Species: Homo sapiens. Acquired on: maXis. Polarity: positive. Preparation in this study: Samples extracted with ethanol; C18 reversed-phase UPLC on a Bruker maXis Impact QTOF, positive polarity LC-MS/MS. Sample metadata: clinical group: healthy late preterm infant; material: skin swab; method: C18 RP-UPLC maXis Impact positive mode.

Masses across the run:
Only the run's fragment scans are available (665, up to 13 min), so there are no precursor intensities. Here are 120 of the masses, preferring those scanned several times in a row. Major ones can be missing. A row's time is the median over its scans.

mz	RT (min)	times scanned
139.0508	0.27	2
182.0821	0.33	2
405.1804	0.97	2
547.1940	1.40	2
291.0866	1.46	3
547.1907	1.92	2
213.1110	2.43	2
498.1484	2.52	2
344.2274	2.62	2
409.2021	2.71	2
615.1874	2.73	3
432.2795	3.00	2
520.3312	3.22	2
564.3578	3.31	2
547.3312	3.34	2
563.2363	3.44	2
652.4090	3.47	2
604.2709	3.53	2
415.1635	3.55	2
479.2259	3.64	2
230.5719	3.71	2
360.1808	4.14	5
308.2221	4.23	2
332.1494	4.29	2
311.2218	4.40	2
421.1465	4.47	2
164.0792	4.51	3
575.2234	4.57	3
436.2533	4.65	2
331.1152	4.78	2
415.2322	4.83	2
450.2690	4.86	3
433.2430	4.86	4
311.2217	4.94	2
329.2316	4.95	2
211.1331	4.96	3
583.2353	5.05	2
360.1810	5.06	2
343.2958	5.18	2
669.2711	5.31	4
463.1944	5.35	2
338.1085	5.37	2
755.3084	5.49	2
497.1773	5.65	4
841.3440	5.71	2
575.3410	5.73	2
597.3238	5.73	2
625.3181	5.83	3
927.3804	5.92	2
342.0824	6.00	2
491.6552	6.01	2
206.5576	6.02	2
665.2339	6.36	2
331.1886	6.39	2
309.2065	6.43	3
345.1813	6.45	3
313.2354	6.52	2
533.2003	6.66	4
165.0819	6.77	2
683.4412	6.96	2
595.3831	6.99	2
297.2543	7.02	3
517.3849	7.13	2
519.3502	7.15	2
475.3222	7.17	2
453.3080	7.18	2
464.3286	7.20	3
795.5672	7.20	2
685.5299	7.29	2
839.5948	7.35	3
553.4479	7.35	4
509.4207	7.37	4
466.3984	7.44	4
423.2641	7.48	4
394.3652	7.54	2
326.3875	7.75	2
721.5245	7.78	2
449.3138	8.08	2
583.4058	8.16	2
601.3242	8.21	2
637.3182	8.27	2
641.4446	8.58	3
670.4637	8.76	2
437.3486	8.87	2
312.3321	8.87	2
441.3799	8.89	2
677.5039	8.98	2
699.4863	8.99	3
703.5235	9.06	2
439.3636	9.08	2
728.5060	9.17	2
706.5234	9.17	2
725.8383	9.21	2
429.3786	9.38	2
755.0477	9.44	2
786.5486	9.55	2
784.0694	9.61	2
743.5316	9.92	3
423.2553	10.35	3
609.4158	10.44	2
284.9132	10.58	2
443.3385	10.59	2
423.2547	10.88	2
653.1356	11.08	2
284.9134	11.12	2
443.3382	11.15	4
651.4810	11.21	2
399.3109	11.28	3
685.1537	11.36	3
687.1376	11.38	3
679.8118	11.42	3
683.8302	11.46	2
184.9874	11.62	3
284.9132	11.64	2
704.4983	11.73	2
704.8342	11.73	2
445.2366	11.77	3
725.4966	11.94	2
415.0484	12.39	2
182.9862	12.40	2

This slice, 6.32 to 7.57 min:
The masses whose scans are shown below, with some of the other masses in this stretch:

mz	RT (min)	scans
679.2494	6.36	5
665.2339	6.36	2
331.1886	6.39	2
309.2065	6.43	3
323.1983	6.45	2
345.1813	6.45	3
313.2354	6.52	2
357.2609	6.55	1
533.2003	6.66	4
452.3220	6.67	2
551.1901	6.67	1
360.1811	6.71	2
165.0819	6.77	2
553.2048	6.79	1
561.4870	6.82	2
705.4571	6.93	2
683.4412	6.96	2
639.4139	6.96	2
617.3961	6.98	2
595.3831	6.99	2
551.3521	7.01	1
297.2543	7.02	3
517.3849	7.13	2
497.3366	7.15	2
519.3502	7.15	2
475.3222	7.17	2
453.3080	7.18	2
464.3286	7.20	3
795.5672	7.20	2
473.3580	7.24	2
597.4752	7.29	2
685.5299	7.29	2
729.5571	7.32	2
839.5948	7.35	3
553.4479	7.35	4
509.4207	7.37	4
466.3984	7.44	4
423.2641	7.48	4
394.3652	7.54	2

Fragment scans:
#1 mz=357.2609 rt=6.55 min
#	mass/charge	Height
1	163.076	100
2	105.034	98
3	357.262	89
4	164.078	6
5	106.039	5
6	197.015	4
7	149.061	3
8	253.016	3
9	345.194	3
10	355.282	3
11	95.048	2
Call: Not annotated.

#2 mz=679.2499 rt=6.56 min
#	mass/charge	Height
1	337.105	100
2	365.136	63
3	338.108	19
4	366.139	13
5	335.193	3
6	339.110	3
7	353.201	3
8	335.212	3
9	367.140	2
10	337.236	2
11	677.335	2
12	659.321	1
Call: Tentative composition C38H40NaO10+. Another ion of the same compound would help confirm this. Confidence 0.71.

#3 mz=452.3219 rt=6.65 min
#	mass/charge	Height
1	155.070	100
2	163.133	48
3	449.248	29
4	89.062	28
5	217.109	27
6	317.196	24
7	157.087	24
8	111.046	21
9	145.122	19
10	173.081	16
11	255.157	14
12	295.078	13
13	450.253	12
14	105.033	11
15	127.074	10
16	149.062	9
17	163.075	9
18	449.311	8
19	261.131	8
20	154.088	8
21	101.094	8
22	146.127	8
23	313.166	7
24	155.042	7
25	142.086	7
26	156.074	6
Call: Tentatively Bis[2-(2-butoxyethoxy)ethyl] hexandioate, CCCCOCCOCCOC(=O)CCCCC(=O)OCCOCCOCCCC or a related isomer (C22H42O8, [M+NH4]+). Confidence 0.58.
Peak formulas, by exact mass: 217.109: C10H17O5+ | 173.081: C8H13O4+ | 163.133: C8H19O3+ | 163.075: C10H11O2+ | 157.087: C8H13O3+ | 155.070: C8H11O3+ | 154.088: C8H12NO2+ | 149.062: C9H9O2+ | 145.122: C8H17O2+ | 127.074: C7H11O2+ | 111.046: C6H7O2+ | 105.033: C7H5O+ | 89.062: C4H9O2+
Structure candidates for C22H42O8 [M+NH4]+, most likely first: Bis[2-(2-butoxyethoxy)ethyl] hexandioate, CCCCOCCOCCOC(=O)CCCCC(=O)OCCOCCOCCCC 21% | not listed 79%

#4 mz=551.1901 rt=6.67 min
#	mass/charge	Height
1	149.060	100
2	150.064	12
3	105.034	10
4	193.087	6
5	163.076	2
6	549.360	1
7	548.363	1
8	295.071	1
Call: Tentative composition C30H31O10+. This scan alone may not settle the call. Confidence 0.80.
Peak formulas, by exact mass: 193.087: C11H13O3+ | 149.060: C9H9O2+ | 105.034: C7H5O+

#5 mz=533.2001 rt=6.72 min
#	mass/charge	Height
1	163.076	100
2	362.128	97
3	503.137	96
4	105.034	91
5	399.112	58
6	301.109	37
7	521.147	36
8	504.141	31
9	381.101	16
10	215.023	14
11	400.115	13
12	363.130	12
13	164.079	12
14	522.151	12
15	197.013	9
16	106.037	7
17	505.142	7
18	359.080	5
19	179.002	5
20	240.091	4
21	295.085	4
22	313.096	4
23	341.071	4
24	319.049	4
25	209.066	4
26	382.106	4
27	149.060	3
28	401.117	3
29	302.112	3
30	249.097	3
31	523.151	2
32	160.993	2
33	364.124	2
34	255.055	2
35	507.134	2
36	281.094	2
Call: Tentative composition C26H26FN8O4+. The call may need more than this one scan. Confidence 0.59.
Structure candidates for C26H25FN8O4 [M+H]+, most likely first: C#CCN(Cc1cc2c(=O)[nH]c(C)nc2cc1C)c1ccc(C(=O)NC(CCc2nn[nH]n2)C(=O)O)c(F)c1 43% | not listed 57%

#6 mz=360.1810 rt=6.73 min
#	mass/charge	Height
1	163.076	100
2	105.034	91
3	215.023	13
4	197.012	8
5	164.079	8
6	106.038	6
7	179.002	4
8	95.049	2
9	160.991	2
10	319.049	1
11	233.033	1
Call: [M+NH4]+ of C20H22O5; best candidate, uncertain: Di(propylene glycol) dibenzoate, CC(COCC(C)OC(=O)c1ccccc1)OC(=O)c1ccccc1. Confidence 0.62. Class: Benzene and substituted derivatives.
Peak formulas, by exact mass: 163.076: C10H11O2+ | 105.034: C7H5O+
Structure candidates for C20H22O5 [M+NH4]+, most likely first: Di(propylene glycol) dibenzoate, CC(COCC(C)OC(=O)c1ccccc1)OC(=O)c1ccccc1 62% | 2-(2-benzoyloxypropoxy)propyl benzoate, CC(COC(=O)c1ccccc1)OCC(C)OC(=O)c1ccccc1 14% | 2-(1-benzoyloxypropan-2-yloxy)propyl benzoate, CC(COC(=O)c1ccccc1)OC(C)COC(=O)c1ccccc1 6% | 3-(3-benzoyloxypropoxy)propyl benzoate, O=C(OCCCOCCCOC(=O)c1ccccc1)c1ccccc1 4% | not listed 14%

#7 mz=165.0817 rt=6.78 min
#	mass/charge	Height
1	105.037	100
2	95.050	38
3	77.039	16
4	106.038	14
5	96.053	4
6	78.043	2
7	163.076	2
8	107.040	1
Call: Tentative composition C10H11O2+. The selected precursor is its M+2 isotope peak.

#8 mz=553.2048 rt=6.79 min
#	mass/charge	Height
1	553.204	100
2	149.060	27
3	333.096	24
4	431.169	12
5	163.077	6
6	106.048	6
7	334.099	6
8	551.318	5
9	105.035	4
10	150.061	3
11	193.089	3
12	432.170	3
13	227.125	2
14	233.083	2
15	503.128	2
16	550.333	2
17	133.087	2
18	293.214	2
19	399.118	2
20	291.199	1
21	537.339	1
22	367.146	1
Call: Ion C28H34NaO10+, likely [M+Na]+ of C28H34O10; structure open. Confidence 0.73.
Peak formulas, by exact mass: 553.204: C28H34NaO10+ precursor | 293.214: C18H29O3+ | 291.199: C18H27O3+ | 233.083: C13H13O4+ | 227.125: C10H20NaO4+ | 163.077: C10H11O2+ | 149.060: C9H9O2+ | 133.087: C6H13O3+ | 105.035: C7H5O+
Structure candidates for C28H34O10 [M+Na]+, most likely first: bis[2-(2-benzoyloxyethoxy)ethyl] hexanedioate, O=C(CCCCC(=O)OCCOCCOC(=O)c1ccccc1)OCCOCCOC(=O)c1ccccc1 7% | O=C(CCC(=O)OCCOCCOC(=O)c1ccccc1)OCCCOCCCOC(=O)c1ccccc1 (in silico) 4% | not listed 89%

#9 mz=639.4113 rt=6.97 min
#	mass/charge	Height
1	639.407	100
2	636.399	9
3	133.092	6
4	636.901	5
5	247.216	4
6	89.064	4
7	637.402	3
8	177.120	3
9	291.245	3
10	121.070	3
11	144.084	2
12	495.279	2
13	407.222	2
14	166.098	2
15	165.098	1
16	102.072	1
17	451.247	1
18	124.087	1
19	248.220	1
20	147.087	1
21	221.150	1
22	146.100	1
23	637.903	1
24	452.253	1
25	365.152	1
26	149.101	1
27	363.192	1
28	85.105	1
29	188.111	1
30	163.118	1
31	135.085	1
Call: Tentative composition C33H60NaO10+. This scan alone may not settle the call.

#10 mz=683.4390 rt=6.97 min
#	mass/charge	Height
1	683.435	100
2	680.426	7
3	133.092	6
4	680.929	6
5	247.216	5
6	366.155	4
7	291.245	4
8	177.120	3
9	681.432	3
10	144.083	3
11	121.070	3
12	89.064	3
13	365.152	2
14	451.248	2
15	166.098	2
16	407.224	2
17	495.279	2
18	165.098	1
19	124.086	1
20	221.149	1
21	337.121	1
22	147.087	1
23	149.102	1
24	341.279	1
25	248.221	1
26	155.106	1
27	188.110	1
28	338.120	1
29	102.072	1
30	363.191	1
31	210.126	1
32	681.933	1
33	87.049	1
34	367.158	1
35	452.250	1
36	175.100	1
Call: Tentative composition C35H64NaO11+. This scan alone may not settle the call.

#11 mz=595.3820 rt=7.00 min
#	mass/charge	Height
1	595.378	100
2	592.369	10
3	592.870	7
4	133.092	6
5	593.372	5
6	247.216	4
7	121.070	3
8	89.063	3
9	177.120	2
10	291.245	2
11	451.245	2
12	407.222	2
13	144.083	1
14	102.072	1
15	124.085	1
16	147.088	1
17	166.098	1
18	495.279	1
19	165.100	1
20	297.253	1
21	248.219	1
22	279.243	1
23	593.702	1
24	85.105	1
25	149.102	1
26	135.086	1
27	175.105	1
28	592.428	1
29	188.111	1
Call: Tentative composition C31H56NaO9+. This scan alone may not settle the call.

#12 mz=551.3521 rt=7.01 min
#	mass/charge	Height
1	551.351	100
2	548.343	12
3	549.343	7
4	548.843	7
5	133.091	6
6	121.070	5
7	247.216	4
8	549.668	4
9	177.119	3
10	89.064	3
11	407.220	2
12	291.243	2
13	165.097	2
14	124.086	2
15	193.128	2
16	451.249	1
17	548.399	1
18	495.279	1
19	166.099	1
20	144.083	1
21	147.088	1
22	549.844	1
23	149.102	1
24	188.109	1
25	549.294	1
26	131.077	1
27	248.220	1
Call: Tentative composition C29H52NaO8+. Another ion of the same compound would help confirm this.

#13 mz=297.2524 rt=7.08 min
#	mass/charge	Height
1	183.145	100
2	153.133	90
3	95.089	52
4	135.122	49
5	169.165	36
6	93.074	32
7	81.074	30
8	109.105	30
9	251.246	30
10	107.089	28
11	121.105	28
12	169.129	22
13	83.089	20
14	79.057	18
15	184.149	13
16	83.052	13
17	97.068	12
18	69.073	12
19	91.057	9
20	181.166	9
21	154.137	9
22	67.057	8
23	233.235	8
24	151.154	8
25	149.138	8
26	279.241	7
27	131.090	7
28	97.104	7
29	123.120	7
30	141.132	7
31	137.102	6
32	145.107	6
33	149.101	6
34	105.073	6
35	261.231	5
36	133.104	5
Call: Mass differences fit CH2O2 to 251.246.

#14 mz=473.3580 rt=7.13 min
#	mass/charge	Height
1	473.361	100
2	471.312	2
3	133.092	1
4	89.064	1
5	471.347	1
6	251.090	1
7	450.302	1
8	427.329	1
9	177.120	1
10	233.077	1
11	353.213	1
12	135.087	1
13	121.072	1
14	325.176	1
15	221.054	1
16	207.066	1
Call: Tentative composition C30H49O4+. This scan alone may not settle the call.

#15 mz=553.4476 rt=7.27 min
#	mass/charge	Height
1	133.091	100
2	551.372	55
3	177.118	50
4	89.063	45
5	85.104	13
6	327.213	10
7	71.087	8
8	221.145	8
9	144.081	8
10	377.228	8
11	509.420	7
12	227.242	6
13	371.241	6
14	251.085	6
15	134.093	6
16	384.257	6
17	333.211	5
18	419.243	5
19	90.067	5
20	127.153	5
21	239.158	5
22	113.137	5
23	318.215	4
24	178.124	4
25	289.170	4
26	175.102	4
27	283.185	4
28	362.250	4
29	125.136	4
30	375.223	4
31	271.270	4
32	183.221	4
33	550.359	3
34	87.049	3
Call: Tentative composition C28H61N2O8+. Another ion of the same compound would help confirm this. Some main peaks are unassigned, so the spectrum may be mixed.

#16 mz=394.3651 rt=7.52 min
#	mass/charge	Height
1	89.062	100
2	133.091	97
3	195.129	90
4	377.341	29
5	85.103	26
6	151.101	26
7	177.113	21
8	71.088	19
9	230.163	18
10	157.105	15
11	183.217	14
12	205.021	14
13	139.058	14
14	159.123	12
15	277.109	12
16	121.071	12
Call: Mass differences fit NH3 to 377.341. Small ions: 85.103 C6H13+.

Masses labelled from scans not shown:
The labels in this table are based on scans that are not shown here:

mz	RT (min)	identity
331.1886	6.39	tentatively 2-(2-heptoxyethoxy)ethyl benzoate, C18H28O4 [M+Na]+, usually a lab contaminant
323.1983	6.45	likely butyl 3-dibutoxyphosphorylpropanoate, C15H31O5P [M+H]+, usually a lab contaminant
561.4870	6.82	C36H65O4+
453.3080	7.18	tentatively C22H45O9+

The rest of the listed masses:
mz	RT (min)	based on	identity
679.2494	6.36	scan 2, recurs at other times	tentatively C38H40NaO10+ (perhaps background, or a peak's tail)
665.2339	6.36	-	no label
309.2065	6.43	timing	probably [M+H]+ of the molecule that gives 331.1886 (tentatively 2-(2-heptoxyethoxy)ethyl benzoate), usually a lab contaminant
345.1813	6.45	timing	probably [M+Na]+ of the molecule that gives 323.1983 (likely butyl 3-dibutoxyphosphorylpropanoate), usually a lab contaminant
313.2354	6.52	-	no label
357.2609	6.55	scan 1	no label
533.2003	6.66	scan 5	tentatively C26H26FN8O4+
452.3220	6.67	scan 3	tentatively Bis[2-(2-butoxyethoxy)ethyl] hexandioate or an isomer, C22H42O8 [M+NH4]+, usually a lab contaminant
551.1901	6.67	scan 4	tentatively C30H31O10+
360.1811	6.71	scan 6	tentatively Di(propylene glycol) dibenzoate, C20H22O5 [M+NH4]+, usually a lab contaminant
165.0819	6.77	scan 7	perhaps an isotope peak of C10H11O2+
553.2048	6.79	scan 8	probably C28H34O10 [M+Na]+
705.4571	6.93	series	probably a PEG-type polymer or detergent, one of a series with steps of C2H4O
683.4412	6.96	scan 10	tentatively C35H64NaO11+, in a PEG-type series, so probably a contaminant
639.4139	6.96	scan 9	tentatively C33H60NaO10+, in a PEG-type series, so probably a contaminant
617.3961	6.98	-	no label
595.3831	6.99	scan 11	tentatively C31H56NaO9+, in a PEG-type series, so probably a contaminant
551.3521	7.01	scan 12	tentatively C29H52NaO8+
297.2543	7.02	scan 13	no label
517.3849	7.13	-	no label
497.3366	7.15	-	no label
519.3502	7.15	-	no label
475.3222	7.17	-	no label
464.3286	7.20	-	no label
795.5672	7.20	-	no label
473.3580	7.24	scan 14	tentatively C30H49O4+
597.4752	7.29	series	probably a PEG-type polymer or detergent, one of a series with steps of C2H4O
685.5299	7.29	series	probably a PEG-type polymer or detergent, one of a series with steps of C2H4O
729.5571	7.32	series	probably a PEG-type polymer or detergent, one of a series with steps of C2H4O
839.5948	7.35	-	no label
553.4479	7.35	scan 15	tentatively C28H61N2O8+ (the spectrum may be mixed)
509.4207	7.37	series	probably a PEG-type polymer or detergent, one of a series with steps of C2H4O
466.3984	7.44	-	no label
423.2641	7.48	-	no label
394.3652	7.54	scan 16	no label

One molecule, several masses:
- At 6.39 min, 2 masses probably come from one molecule, tentatively 2-(2-heptoxyethoxy)ethyl benzoate (C18H28O4), usually a lab contaminant: 331.1886 [M+Na]+ and 309.2065 [M+H]+.
- At 6.45 min, 2 masses probably come from one molecule, likely butyl 3-dibutoxyphosphorylpropanoate (C15H31O5P), usually a lab contaminant: 323.1983 [M+H]+ and 345.1813 [M+Na]+.